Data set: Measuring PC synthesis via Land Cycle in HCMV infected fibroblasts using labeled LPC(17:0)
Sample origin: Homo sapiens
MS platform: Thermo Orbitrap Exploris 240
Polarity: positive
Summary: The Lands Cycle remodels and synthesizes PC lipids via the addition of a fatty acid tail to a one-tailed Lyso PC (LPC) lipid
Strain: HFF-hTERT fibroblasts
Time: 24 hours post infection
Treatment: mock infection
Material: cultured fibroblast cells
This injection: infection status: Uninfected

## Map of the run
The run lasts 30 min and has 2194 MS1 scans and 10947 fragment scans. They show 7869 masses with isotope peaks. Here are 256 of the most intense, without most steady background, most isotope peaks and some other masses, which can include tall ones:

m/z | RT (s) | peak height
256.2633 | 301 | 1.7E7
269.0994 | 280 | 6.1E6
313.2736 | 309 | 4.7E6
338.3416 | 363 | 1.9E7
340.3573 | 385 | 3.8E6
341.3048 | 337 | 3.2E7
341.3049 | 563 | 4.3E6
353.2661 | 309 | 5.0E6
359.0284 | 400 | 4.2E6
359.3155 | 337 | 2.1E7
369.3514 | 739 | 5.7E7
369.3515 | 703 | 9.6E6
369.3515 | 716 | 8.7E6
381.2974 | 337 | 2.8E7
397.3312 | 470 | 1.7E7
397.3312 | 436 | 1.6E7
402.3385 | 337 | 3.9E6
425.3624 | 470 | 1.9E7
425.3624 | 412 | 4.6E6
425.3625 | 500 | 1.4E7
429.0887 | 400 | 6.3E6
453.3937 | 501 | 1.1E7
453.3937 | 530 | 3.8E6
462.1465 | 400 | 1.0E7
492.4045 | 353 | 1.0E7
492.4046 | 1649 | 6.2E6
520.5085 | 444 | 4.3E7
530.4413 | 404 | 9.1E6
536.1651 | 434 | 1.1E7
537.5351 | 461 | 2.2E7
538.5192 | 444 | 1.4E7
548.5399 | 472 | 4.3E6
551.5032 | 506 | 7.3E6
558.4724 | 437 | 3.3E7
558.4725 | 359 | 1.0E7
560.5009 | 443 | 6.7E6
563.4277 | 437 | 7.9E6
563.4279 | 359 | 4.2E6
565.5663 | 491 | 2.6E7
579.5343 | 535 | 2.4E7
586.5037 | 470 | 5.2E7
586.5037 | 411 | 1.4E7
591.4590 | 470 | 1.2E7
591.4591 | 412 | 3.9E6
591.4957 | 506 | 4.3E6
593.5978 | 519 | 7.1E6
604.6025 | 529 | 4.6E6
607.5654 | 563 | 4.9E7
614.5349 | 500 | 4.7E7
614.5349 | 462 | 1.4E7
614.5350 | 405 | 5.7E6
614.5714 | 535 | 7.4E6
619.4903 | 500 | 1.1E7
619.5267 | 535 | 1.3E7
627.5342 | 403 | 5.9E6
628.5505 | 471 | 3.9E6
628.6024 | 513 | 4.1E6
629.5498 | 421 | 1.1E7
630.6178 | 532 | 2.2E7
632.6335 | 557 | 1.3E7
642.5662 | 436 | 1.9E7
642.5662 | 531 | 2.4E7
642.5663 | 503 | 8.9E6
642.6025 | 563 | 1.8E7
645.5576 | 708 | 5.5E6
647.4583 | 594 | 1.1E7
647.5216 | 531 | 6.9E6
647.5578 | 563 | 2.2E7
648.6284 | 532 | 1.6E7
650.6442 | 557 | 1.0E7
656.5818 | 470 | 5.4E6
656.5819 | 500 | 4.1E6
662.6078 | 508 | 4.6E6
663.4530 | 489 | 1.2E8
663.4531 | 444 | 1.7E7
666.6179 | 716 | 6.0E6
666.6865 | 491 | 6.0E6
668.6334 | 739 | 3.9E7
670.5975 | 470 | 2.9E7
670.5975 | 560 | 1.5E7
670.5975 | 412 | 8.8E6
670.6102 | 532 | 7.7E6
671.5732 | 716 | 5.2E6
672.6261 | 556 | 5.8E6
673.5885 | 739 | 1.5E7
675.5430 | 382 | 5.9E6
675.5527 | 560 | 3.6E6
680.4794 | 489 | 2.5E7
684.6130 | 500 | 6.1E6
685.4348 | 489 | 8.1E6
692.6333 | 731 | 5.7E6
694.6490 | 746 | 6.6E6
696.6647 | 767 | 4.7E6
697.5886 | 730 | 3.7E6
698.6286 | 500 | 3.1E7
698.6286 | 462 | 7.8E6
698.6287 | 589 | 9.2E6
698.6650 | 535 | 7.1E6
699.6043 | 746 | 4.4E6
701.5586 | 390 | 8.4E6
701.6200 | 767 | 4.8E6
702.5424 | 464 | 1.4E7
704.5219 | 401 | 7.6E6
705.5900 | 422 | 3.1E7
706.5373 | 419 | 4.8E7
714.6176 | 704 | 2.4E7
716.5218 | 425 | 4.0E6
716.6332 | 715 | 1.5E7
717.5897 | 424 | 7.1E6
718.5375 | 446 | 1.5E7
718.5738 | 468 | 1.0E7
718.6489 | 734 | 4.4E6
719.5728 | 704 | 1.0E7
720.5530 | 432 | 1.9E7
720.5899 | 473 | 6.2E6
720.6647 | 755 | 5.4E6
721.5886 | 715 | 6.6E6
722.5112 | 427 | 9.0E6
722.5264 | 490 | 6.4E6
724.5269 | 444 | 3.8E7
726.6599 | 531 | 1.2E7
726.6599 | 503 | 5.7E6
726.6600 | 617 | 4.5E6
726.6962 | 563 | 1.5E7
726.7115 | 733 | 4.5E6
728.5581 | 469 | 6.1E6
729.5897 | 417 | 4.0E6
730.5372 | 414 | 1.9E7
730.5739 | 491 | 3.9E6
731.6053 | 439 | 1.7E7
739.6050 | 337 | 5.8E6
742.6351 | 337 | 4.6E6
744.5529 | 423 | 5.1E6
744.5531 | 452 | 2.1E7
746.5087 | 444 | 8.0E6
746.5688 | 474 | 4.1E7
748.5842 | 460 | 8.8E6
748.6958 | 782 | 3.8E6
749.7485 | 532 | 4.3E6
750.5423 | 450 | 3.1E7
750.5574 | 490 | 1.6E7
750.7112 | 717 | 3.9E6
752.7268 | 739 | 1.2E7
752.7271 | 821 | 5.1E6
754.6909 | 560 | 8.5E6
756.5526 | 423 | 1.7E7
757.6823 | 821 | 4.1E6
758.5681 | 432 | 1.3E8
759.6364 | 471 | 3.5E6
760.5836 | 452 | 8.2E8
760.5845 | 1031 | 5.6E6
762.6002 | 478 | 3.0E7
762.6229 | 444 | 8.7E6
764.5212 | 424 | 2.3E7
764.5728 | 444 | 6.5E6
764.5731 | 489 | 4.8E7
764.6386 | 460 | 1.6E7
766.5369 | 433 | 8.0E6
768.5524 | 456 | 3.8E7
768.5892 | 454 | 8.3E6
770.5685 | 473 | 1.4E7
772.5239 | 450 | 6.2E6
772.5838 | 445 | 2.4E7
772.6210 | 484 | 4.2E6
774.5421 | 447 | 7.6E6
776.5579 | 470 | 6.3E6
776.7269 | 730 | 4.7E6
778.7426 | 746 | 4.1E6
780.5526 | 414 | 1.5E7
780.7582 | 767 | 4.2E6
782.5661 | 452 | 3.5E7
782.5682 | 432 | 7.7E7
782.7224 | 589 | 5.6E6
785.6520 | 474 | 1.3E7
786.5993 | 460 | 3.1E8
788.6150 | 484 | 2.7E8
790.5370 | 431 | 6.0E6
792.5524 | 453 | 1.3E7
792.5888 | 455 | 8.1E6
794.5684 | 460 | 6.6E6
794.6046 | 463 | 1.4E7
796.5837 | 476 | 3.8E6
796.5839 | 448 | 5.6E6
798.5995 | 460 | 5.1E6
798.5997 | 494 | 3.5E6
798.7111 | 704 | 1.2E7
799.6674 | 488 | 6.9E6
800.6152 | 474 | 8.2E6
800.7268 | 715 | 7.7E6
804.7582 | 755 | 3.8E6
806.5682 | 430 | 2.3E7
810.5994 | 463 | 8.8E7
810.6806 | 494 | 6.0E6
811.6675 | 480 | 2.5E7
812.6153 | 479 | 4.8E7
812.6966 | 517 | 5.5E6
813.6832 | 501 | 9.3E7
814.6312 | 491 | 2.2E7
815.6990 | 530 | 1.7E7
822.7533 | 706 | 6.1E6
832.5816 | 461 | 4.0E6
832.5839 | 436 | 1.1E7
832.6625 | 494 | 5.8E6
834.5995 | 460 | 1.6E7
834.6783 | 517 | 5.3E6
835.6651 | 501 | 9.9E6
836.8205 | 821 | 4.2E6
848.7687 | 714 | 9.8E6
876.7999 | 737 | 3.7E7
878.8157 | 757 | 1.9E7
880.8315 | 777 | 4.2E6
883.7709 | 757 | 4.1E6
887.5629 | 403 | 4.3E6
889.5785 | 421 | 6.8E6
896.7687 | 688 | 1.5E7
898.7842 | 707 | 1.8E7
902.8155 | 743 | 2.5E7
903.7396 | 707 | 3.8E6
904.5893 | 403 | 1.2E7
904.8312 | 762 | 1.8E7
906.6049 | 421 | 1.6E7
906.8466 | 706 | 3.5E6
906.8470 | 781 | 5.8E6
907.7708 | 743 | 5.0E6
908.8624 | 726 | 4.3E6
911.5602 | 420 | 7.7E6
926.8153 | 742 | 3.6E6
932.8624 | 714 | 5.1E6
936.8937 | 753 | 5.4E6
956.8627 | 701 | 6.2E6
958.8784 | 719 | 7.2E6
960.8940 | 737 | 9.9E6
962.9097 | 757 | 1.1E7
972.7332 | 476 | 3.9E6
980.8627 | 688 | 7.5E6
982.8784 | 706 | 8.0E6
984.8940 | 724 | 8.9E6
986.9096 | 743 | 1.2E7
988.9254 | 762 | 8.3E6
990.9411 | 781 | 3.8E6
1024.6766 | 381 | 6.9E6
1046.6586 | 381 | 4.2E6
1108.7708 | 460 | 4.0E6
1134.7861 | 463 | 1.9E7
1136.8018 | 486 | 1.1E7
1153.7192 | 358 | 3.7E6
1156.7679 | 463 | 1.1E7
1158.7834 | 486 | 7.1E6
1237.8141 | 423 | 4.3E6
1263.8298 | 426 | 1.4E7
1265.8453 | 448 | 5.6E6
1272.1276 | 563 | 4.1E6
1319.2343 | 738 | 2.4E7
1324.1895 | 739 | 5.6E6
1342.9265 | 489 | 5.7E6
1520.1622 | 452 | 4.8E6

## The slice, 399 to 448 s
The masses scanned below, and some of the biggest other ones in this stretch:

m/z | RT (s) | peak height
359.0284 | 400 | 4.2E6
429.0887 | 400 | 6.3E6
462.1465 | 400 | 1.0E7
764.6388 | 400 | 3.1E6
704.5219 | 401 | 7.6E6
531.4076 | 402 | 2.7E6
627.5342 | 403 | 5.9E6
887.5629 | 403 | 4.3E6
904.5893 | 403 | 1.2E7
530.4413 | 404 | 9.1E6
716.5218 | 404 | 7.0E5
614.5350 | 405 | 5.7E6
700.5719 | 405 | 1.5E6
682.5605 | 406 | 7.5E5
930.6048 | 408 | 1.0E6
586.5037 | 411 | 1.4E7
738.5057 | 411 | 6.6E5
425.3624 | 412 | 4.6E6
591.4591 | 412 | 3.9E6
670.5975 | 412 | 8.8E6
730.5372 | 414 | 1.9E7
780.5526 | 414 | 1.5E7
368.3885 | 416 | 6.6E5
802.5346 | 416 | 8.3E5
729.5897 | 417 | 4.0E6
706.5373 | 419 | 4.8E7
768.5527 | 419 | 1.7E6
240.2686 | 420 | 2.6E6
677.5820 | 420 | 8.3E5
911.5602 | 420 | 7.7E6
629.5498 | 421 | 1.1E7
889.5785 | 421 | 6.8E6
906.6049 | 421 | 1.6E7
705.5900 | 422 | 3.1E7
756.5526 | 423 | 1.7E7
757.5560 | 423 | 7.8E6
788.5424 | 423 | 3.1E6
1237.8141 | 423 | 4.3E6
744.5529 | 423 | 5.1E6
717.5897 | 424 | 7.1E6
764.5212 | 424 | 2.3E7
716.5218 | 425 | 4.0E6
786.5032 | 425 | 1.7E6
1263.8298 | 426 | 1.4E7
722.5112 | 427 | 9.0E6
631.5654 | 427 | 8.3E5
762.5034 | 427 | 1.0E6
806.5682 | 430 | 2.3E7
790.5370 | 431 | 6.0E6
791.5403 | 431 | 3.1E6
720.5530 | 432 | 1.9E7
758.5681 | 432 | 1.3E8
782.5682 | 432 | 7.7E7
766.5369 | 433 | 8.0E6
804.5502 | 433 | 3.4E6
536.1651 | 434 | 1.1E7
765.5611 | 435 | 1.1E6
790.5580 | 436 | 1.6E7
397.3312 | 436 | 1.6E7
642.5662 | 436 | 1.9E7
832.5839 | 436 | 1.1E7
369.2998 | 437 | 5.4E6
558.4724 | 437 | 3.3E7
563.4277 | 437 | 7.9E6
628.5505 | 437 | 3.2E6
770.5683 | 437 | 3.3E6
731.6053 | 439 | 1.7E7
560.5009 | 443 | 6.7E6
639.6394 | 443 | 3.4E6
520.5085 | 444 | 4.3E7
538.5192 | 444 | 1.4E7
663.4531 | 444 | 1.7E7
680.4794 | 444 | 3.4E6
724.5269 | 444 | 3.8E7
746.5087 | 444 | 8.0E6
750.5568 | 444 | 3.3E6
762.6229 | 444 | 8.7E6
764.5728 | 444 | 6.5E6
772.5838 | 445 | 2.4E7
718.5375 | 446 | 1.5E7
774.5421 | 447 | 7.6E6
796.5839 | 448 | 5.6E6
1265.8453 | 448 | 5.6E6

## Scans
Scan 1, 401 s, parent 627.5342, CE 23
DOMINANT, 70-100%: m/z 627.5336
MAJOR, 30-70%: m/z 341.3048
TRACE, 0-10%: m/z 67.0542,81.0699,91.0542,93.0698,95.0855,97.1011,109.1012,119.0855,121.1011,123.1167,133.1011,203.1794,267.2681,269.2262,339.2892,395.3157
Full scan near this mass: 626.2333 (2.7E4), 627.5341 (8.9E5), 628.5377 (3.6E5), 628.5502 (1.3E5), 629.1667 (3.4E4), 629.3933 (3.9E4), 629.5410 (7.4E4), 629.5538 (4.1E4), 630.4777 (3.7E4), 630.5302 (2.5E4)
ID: Ion formula probably C41H71O4+.
Peak formulas, by exact mass: 627.5336 precursor | 395.3157 C24H43O4+ | 341.3048 C21H41O3+ | 339.2892 C21H39O3+ | 269.2262 C20H29+ | 267.2681 C18H35O+ | 203.1794 C15H23+ | 133.1011 C10H13+ | 121.1011 C9H13+ | 119.0855 C9H11+ | 109.1012 C8H13+ | 97.1011 C7H13+ | 95.0855 C7H11+ | 93.0698 C7H9+ | 91.0542 C7H7+ | 81.0699 C6H9+ | 67.0542 C5H7+

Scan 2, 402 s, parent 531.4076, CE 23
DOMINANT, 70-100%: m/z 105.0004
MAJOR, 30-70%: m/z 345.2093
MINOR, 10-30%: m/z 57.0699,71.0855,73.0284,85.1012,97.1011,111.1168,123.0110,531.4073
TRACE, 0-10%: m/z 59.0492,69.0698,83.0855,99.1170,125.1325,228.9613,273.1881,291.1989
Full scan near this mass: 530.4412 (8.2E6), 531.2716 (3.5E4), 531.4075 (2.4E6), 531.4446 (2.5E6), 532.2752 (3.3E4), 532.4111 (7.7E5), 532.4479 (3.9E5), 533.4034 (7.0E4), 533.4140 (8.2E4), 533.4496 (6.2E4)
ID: [M+H]+ of C30H58O5S; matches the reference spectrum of C(CCCCOC(=O)CCSCCC(=O)OCCCCCCCCCCCC)CC(O)CCCCC. Chain isomers are possible.
Peak formulas, by exact mass: 531.4073 precursor | 345.2093 C18H33O4S+ loss of C12H26O | 291.1989 C15H31O3S+ | 273.1881 C15H29O2S+ | 125.1325 C9H17+ | 123.0110 C3H7O3S+ | 111.1168 C8H15+ | 105.0004 C3H5O2S+ | 99.1170 C7H15+ | 97.1011 C7H13+ | 85.1012 C6H13+ | 83.0855 C6H11+ | 73.0284 C3H5O2+ | 71.0855 C5H11+

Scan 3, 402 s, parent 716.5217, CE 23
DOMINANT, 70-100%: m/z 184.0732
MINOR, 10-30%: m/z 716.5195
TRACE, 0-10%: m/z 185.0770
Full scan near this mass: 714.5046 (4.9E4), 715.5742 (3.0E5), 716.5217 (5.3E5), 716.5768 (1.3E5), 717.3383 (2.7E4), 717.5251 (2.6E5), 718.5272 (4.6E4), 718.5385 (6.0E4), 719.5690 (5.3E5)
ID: Likely formula C39H74NO8P ([M+H]+, ion C39H75NO8P+). Class: Glycerophospholipids.
Peak formulas, by exact mass: 716.5195 precursor | 184.0732 C5H15NO4P+

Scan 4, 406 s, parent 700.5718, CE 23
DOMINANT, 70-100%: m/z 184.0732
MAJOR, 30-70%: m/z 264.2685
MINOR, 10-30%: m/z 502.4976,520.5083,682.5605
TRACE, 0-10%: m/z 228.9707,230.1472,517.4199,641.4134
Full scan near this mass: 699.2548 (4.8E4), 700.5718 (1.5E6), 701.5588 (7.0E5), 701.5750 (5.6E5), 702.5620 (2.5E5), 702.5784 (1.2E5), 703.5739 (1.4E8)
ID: [M+H]+ of HexCer 18:1;O2/16:0, C40H77NO8 (rule-based lipid annotation). Double-bond positions are not determined.
Peak formulas, by exact mass: 682.5605 C40H76NO7+ loss of H2O | 520.5083 C34H66NO2+ loss of C6H12O6 | 502.4976 C34H64NO+ loss of C6H14O7 | 264.2685 C18H34N+

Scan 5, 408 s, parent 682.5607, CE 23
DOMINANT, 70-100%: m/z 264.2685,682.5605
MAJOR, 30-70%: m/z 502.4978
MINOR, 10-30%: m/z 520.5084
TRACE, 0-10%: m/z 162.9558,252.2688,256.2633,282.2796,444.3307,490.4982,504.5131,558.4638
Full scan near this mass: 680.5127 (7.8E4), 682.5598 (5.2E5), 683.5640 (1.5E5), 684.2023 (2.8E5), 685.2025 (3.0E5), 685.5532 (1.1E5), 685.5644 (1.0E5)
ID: Elutes with scan 4, and together they fit one molecule, C40H77NO8, as [M+H]+ there and [M+H-H2O]+ here. So this ion is probably C40H76NO7+.
Peak formulas, by exact mass: 682.5605 precursor | 520.5084 C34H66NO2+ loss of C6H10O5 | 504.5131 C34H66NO+ loss of C6H10O6 | 502.4978 C34H64NO+ loss of C6H12O6 | 490.4982 C33H64NO+ loss of C7H12O6 | 282.2796 C18H36NO+ | 264.2685 C18H34N+

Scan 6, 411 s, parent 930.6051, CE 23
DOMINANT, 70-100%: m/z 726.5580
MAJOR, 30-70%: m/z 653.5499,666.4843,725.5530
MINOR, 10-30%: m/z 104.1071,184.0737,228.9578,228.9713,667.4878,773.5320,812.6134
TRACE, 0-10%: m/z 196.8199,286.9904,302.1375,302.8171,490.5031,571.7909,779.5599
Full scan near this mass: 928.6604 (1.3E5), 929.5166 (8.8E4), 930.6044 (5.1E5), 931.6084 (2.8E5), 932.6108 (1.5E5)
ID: Ion formula probably C49H89NO13P+.
Peak formulas, by exact mass: 779.5599 C45H80O8P+ loss of C4H9NO5 | 773.5320 C42H78O10P+ loss of C7H11NO3 | 726.5580 C42H79O7P+• | 666.4843 C38H69NO6P+ | 184.0737 C5H15NO4P+

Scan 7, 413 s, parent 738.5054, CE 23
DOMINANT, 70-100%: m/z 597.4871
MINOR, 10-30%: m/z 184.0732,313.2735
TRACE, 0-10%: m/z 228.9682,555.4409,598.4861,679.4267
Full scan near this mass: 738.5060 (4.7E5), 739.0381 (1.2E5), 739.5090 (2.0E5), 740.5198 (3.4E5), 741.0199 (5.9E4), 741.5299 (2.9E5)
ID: Ion formula C41H73NO8P+; adduct and structure open. Class: Glycerophospholipids.
Peak formulas, by exact mass: 597.4871 C39H65O4+ loss of C2H8NO4P | 313.2735 C19H37O3+ | 184.0732 C5H15NO4P+

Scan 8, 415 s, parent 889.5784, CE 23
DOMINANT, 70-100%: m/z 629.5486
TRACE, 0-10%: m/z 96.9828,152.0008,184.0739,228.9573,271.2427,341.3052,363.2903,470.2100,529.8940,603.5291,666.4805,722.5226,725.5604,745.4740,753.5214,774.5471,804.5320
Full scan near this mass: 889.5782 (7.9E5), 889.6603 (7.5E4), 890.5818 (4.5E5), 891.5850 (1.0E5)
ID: Lipid PI 38:3 (C47H85O13P, [M+H]+); chains and positions are not fixed.
Peak formulas, by exact mass: 629.5486 C41H73O4+ | 341.3052 C21H41O3+

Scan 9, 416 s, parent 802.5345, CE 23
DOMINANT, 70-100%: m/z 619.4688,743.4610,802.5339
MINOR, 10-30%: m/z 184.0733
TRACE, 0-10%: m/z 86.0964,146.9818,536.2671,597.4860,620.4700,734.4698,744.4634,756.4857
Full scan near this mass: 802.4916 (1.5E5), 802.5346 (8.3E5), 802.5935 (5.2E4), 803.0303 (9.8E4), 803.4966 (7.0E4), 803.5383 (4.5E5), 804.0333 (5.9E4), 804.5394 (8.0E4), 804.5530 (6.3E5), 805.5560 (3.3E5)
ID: Probably PC 36:5, C44H78NO8P, as [M+Na]+.
Peak formulas, by exact mass: 802.5339 precursor | 743.4610 C41H69NaO8P+ loss of C3H9N | 146.9818 C2H5NaO4P+ | 86.0964 C5H12N+

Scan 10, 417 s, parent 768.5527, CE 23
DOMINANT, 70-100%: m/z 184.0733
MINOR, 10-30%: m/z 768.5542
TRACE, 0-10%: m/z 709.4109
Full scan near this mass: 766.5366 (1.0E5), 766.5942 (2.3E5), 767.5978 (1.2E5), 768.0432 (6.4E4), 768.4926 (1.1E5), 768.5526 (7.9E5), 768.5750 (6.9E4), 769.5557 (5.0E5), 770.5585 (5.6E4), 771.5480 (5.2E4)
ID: Likely formula C43H78NO8P ([M+H]+, ion C43H79NO8P+).
Peak formulas, by exact mass: 768.5542 precursor | 184.0733 C5H15NO4P+

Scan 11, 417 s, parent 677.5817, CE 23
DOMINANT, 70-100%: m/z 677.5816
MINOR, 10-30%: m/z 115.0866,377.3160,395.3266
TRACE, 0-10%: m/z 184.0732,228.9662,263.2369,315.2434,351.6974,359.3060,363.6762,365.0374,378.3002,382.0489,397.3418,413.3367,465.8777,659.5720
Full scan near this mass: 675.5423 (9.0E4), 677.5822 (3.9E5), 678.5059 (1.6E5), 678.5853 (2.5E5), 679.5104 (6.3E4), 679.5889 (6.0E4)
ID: Best formula C41H76N2O5 as [M+H]+; not identified further.
Peak formulas, by exact mass: 677.5816 precursor | 659.5720 C41H75N2O4+ loss of H2O | 413.3367 C23H45N2O4+ | 397.3418 C23H45N2O3+ | 395.3266 C23H43N2O3+ | 378.3002 C23H40NO3+ | 377.3160 C23H41N2O2+ | 359.3060 C23H39N2O+ | 263.2369 C18H31O+ | 115.0866 C5H11N2O+

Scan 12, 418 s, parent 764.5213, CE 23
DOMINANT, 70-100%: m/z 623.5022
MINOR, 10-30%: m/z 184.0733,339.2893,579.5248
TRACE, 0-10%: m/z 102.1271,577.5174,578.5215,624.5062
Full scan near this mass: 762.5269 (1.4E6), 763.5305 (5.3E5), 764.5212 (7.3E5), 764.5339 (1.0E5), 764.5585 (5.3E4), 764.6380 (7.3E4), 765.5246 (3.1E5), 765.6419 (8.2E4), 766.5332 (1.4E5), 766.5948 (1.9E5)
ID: Ion formula C43H75NO8P+; adduct and structure open. Class: Glycerophospholipids.
Peak formulas, by exact mass: 623.5022 C41H67O4+ loss of C2H8NO4P | 339.2893 C21H39O3+ | 184.0733 C5H15NO4P+

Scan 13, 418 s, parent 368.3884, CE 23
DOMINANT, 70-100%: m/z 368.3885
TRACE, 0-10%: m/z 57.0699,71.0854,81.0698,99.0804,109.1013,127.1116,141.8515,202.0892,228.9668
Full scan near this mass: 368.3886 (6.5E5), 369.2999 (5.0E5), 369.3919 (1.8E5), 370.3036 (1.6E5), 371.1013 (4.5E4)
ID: Ion formula probably C24H50NO+.
Peak formulas, by exact mass: 368.3885 precursor | 127.1116 C8H15O+ | 109.1013 C8H13+ | 99.0804 C6H11O+ | 81.0698 C6H9+ | 71.0854 C5H11+ | 57.0699 C4H9+

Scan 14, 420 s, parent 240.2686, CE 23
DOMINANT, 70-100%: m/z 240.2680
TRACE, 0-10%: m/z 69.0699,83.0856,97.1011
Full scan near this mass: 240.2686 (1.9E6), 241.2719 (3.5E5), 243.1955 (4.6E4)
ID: Ion formula C16H34N+; adduct and structure open.
Peak formulas, by exact mass: 240.2680 precursor | 97.1011 C7H13+ loss of C9H21N | 83.0856 C6H11+ loss of C10H23N | 69.0699 C5H9+ loss of C11H25N

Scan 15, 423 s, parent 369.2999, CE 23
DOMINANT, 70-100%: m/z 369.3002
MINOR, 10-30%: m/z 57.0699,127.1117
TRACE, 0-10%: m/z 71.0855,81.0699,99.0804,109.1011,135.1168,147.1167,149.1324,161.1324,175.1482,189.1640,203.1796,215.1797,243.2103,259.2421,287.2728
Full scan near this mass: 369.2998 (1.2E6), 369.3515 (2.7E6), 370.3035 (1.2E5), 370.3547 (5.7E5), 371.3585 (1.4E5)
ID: Ion formula probably C22H41O4+. The spectrum may be mixed.
Peak formulas, by exact mass: 369.3002 precursor | 287.2728 C21H35+ | 259.2421 C19H31+ | 189.1640 C14H21+ | 175.1482 C13H19+ | 161.1324 C12H17+ | 149.1324 C11H17+ | 147.1167 C11H15+ | 135.1168 C10H15+ | 127.1117 C8H15O+ | 109.1011 C8H13+ | 99.0804 C6H11O+ | 81.0699 C6H9+ | 71.0855 C5H11+ | 57.0699 C4H9+

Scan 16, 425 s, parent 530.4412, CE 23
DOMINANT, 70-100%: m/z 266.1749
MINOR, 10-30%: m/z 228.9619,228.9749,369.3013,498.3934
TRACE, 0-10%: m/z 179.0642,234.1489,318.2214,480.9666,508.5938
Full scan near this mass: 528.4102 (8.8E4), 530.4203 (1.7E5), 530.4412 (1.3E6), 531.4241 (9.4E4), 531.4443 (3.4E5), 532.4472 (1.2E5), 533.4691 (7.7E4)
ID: Ion formula probably C30H60NO6+.
Peak formulas, by exact mass: 266.1749 C15H24NO3+ | 234.1489 C14H20NO2+

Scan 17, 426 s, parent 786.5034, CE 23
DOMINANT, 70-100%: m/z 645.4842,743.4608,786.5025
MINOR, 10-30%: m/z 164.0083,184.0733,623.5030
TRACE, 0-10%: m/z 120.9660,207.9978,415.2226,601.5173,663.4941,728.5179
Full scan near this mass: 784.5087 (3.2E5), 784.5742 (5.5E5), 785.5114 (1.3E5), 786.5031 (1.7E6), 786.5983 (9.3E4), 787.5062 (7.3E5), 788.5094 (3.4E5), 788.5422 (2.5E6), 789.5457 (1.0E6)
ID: Ion formula C43H74NNaO8P+; adduct and structure open. Class: Glycerophospholipids.
Peak formulas, by exact mass: 786.5025 precursor | 743.4608 C41H69NaO8P+ loss of C2H5N | 645.4842 C41H66NaO4+ loss of C2H8NO4P | 623.5030 C41H67O4+ loss of C2H7NNaO4P | 207.9978 C3H8NNaO6P+ | 164.0083 C2H8NNaO4P+

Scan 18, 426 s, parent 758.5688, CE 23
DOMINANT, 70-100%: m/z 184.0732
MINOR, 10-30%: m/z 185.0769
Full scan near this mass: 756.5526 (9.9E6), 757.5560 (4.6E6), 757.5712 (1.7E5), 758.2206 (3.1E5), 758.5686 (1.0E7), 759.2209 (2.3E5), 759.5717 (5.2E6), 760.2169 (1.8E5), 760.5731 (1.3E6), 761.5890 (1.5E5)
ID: A weak lead: PC 34:2, C42H80NO8P, [M+H]+.
Peak formulas, by exact mass: 184.0732 C5H15NO4P+

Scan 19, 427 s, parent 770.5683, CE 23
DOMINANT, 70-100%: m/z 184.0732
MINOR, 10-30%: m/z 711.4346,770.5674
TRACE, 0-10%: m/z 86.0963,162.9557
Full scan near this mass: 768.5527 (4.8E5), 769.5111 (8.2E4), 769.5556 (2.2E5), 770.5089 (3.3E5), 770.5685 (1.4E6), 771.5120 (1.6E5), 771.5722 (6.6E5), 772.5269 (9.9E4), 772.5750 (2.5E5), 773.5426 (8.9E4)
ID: Ion formula probably C43H81NO8P+.
Peak formulas, by exact mass: 770.5674 precursor | 184.0732 C5H15NO4P+

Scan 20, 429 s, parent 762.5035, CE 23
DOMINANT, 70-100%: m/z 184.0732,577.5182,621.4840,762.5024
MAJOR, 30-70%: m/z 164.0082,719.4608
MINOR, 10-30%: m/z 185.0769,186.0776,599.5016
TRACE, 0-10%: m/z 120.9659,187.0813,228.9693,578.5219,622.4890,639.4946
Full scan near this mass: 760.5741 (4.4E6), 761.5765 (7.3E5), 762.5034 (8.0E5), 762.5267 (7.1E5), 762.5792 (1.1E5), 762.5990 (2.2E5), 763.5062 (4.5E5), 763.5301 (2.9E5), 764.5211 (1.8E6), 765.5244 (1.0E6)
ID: Ion formula C41H74NNaO8P+; adduct and structure open. Class: Glycerophospholipids. Another ion of the same compound would help confirm this.
Peak formulas, by exact mass: 762.5024 precursor | 719.4608 C39H69NaO8P+ loss of C2H5N | 621.4840 C39H66NaO4+ loss of C2H8NO4P | 164.0082 C2H8NNaO4P+

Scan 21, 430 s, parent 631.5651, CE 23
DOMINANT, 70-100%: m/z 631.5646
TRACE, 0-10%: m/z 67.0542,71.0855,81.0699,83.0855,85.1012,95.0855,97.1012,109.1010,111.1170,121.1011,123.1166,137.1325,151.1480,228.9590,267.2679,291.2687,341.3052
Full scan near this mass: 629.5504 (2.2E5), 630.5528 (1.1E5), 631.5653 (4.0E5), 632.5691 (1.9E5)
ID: Likely formula C41H76O5 ([M+H-H2O]+, ion C41H75O4+).
Peak formulas, by exact mass: 631.5646 precursor | 341.3052 C21H41O3+ | 291.2687 C20H35O+ | 267.2679 C18H35O+ | 151.1480 C11H19+ | 137.1325 C10H17+ | 123.1166 C9H15+ | 121.1011 C9H13+ | 111.1170 C8H15+ | 109.1010 C8H13+ | 97.1012 C7H13+ | 95.0855 C7H11+ | 85.1012 C6H13+ | 83.0855 C6H11+ | 81.0699 C6H9+ | 71.0855 C5H11+ | 67.0542 C5H7+

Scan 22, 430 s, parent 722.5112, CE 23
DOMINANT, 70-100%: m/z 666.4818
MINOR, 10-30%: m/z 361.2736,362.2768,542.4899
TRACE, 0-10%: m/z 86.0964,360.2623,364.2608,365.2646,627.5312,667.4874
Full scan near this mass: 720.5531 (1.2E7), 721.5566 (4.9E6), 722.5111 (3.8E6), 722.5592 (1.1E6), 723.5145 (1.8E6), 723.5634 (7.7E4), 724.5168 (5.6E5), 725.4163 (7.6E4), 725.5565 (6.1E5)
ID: Ion formula C41H73NO7P+; adduct and structure open. This scan alone may not settle the call.

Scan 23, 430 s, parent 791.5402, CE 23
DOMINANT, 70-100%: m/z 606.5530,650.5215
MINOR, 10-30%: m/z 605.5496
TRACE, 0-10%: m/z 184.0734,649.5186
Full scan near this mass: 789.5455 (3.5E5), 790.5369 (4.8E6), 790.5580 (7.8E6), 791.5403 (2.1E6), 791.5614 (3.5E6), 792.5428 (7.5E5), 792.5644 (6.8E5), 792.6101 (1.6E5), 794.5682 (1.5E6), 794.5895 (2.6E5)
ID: Ion formula C45H77NO8P+; adduct and structure open. The selected precursor is its M+1 isotope peak. The spectrum may be mixed.

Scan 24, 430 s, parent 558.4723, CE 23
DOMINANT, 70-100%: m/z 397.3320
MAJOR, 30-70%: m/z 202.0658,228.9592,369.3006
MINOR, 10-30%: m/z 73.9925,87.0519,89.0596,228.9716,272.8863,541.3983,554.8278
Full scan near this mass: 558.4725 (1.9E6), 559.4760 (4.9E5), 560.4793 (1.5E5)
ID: Ion formula probably C32H64NO6+.

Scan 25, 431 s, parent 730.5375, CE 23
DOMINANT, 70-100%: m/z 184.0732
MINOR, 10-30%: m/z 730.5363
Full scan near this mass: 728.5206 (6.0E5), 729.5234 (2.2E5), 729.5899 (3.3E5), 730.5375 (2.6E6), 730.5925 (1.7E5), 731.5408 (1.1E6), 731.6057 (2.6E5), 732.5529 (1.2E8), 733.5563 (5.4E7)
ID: Likely formula C40H76NO8P ([M+H]+, ion C40H77NO8P+). Class: Glycerophospholipids.
Peak formulas, by exact mass: 730.5363 precursor | 184.0732 C5H15NO4P+

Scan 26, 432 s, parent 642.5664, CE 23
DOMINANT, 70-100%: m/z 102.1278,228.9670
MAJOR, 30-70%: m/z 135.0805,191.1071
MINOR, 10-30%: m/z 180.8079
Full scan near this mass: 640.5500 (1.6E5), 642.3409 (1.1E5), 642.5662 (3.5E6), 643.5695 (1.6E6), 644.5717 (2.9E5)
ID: Ion formula probably C38H76NO6+. This scan alone may not settle the call.
Peak formulas, by exact mass: 191.1071 C12H15O2+ | 135.0805 C9H11O+ | 102.1278 C6H16N+

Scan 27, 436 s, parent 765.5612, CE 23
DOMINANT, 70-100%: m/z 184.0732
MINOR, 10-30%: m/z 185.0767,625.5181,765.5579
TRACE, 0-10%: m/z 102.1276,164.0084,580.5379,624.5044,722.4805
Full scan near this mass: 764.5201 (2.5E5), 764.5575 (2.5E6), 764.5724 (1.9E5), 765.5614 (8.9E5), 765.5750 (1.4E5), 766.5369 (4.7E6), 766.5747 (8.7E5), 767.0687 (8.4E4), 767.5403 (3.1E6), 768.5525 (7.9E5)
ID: Probably PC O-36:6, C44H78NO7P, as [M+H]+. The selected precursor is its M+1 isotope peak.

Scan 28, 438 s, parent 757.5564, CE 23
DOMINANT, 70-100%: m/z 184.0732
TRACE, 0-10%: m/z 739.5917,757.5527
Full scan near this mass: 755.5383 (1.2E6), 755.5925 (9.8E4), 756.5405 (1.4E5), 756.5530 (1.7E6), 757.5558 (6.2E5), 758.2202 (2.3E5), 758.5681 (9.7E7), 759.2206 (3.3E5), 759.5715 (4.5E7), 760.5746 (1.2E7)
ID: Ion formula probably C42H79NO8P+.

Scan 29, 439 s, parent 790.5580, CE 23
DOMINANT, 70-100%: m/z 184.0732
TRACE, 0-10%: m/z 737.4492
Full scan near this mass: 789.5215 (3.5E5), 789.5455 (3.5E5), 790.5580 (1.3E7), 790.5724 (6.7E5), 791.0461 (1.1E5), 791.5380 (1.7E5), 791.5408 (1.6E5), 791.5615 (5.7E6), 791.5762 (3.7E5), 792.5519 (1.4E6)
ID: Probably PC 34:2;O2, C42H80NO10P, as [M+H]+.
Peak formulas, by exact mass: 184.0732 C5H15NO4P+

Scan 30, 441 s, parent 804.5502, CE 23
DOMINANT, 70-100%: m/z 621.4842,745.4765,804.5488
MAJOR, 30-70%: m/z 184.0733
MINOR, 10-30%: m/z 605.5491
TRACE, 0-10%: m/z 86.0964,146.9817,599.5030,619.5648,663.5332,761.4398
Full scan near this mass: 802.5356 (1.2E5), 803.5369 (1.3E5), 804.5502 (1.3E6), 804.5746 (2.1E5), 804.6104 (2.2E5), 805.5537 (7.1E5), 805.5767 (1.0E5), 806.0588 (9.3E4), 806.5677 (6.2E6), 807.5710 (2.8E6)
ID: Likely formula C44H80NO8P ([M+Na]+, ion C44H80NNaO8P+). Class: Glycerophospholipids.
Peak formulas, by exact mass: 804.5488 precursor | 745.4765 C41H71NaO8P+ loss of C3H9N | 599.5030 C39H67O4+ | 146.9817 C2H5NaO4P+ | 86.0964 C5H12N+

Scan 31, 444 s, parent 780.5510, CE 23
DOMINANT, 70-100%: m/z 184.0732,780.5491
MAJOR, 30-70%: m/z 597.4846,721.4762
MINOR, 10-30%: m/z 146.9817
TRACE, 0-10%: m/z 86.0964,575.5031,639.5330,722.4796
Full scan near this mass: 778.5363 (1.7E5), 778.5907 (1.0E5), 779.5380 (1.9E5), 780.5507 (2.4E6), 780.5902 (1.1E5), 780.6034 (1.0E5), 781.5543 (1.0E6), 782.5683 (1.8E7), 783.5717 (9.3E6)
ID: This mass peaks at the same time as that of scan 9, and the two masses fit one molecule, C44H78NO8P, as [M+Na]+ there and [M+H]+ here. Without that clue: Ion formula probably C42H80NNaO8P+.
Peak formulas, by exact mass: 780.5491 precursor | 721.4762 C39H71NaO8P+ loss of C3H9N | 575.5031 C37H67O4+ | 146.9817 C2H5NaO4P+ | 86.0964 C5H12N+

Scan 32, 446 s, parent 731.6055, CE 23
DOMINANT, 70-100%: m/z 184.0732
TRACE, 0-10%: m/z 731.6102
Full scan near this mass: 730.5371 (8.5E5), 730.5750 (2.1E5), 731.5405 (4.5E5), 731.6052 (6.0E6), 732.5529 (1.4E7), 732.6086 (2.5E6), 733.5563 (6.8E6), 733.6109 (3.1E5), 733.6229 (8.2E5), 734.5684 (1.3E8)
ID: Ion formula C41H84N2O6P+; adduct and structure open. Class: Sphingolipids. This scan alone may not settle the call.
Peak formulas, by exact mass: 731.6102 precursor | 184.0732 C5H15NO4P+

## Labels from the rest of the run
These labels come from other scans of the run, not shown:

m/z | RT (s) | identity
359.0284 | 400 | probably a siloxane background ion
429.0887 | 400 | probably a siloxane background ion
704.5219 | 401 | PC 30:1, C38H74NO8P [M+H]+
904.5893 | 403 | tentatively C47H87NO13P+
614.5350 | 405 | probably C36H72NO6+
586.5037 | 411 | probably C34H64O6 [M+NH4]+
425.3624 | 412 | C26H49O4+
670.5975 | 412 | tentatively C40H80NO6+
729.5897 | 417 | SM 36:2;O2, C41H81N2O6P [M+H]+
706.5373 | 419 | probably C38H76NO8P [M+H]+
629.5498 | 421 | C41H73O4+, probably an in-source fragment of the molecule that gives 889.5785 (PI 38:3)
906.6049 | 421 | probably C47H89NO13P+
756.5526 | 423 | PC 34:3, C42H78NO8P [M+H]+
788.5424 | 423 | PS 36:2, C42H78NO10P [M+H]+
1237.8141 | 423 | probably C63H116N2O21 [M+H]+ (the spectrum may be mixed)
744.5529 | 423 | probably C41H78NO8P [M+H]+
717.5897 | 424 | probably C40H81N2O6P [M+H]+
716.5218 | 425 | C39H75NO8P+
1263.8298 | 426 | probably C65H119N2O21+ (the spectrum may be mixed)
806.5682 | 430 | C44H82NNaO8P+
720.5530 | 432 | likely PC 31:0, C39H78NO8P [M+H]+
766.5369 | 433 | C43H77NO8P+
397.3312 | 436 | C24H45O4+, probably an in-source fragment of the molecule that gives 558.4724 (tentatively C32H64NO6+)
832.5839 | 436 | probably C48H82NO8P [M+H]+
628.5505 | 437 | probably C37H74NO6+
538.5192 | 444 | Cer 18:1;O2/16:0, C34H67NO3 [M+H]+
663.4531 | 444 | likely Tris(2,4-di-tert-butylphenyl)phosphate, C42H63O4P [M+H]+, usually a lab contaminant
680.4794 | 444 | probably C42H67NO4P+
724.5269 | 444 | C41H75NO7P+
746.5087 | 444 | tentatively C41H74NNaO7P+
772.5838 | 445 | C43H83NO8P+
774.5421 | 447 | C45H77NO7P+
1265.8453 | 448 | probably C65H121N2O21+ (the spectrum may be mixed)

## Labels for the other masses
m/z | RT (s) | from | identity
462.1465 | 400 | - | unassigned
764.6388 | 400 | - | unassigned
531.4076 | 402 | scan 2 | putatively CCCCCCCCCCCCOC(=O)CCSCCC(=O)OCCCCCCC(O)CCCCC or an isomer, C30H58O5S [M+H]+, usually a lab contaminant
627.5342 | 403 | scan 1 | tentatively C41H71O4+
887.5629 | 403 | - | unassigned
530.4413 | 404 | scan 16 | tentatively C30H60NO6+
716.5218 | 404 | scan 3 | probably C39H74NO8P [M+H]+
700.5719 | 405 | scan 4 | HexCer 18:1;O2/16:0, C40H77NO8 [M+H]+
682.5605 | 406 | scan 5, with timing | probably [M+H-H2O]+ of the molecule that gives 700.5719 (HexCer 18:1;O2/16:0)
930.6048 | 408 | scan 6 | tentatively C49H89NO13P+
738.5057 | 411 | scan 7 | C41H73NO8P+
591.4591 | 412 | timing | probably [M+Na]+ of the molecule that gives 586.5037 (C34H64O6)
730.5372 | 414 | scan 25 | probably C40H76NO8P [M+H]+
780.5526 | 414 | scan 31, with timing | tentatively C42H80NNaO8P+, though it may just be [M+H]+ of the molecule that gives 802.5346 (likely PC 36:5)
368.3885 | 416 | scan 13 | tentatively C24H50NO+
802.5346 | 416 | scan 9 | likely PC 36:5, C44H78NO8P [M+Na]+
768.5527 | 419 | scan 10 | probably C43H78NO8P [M+H]+
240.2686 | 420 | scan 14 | C16H34N+
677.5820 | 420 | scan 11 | probably C41H76N2O5 [M+H]+
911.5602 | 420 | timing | probably [M+Na]+ of the molecule that gives 889.5785 (PI 38:3)
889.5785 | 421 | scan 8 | PI 38:3, C47H85O13P [M+H]+
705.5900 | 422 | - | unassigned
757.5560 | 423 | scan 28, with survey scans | probably an isotope peak of 756.5526
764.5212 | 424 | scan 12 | C43H75NO8P+
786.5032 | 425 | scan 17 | C43H74NNaO8P+
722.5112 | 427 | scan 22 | probably C41H73NO7P+
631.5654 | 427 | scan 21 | probably C41H76O5 [M+H-H2O]+
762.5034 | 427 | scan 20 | probably C41H74NNaO8P+
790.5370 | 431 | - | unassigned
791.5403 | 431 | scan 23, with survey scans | probably an isotope peak of 790.5370
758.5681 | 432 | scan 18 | tentatively PC 34:2, C42H80NO8P [M+H]+
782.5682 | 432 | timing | probably [M+H]+ of the molecule that gives 804.5502 (C44H80NO8P)
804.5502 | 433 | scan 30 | probably C44H80NO8P [M+Na]+
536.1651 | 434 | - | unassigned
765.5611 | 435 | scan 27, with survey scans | probably an isotope peak of 764.5575
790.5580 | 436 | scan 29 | likely PC 34:2;O2, C42H80NO10P [M+H]+
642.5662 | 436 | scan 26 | tentatively C38H76NO6+
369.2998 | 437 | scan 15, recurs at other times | tentatively C22H41O4+ (the spectrum may be mixed) (perhaps background, or a peak's tail)
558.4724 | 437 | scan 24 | tentatively C32H64NO6+
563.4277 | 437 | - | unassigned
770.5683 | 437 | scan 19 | tentatively C43H81NO8P+
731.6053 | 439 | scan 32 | probably C41H84N2O6P+
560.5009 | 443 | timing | probably [M+Na]+ of the molecule that gives 538.5192 (Cer 18:1;O2/16:0)
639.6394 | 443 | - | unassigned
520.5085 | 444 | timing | probably [M+H-H2O]+ of the molecule that gives 538.5192 (Cer 18:1;O2/16:0)
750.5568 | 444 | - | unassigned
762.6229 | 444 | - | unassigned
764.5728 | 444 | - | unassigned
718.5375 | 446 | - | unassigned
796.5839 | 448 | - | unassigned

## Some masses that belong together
- At 405 s, 2 masses probably come from one molecule, HexCer 18:1;O2/16:0 (C40H77NO8): 700.5719 [M+H]+ and 682.5605 [M+H-H2O]+.
- At 411 s, 2 masses probably come from one molecule, C34H64O6: 586.5037 [M+NH4]+ and 591.4591 [M+Na]+.
- At 421 s, 3 masses probably come from one molecule, PI 38:3 (C47H85O13P): 889.5785 [M+H]+, 911.5602 [M+Na]+ and 629.5498 fragment.
- At 433 s, 2 masses probably come from one molecule, C44H80NO8P: 804.5502 [M+Na]+ and 782.5682 [M+H]+.
- At 444 s, 3 masses probably come from one molecule, Cer 18:1;O2/16:0 (C34H67NO3): 538.5192 [M+H]+, 560.5009 [M+Na]+ and 520.5085 [M+H-H2O]+.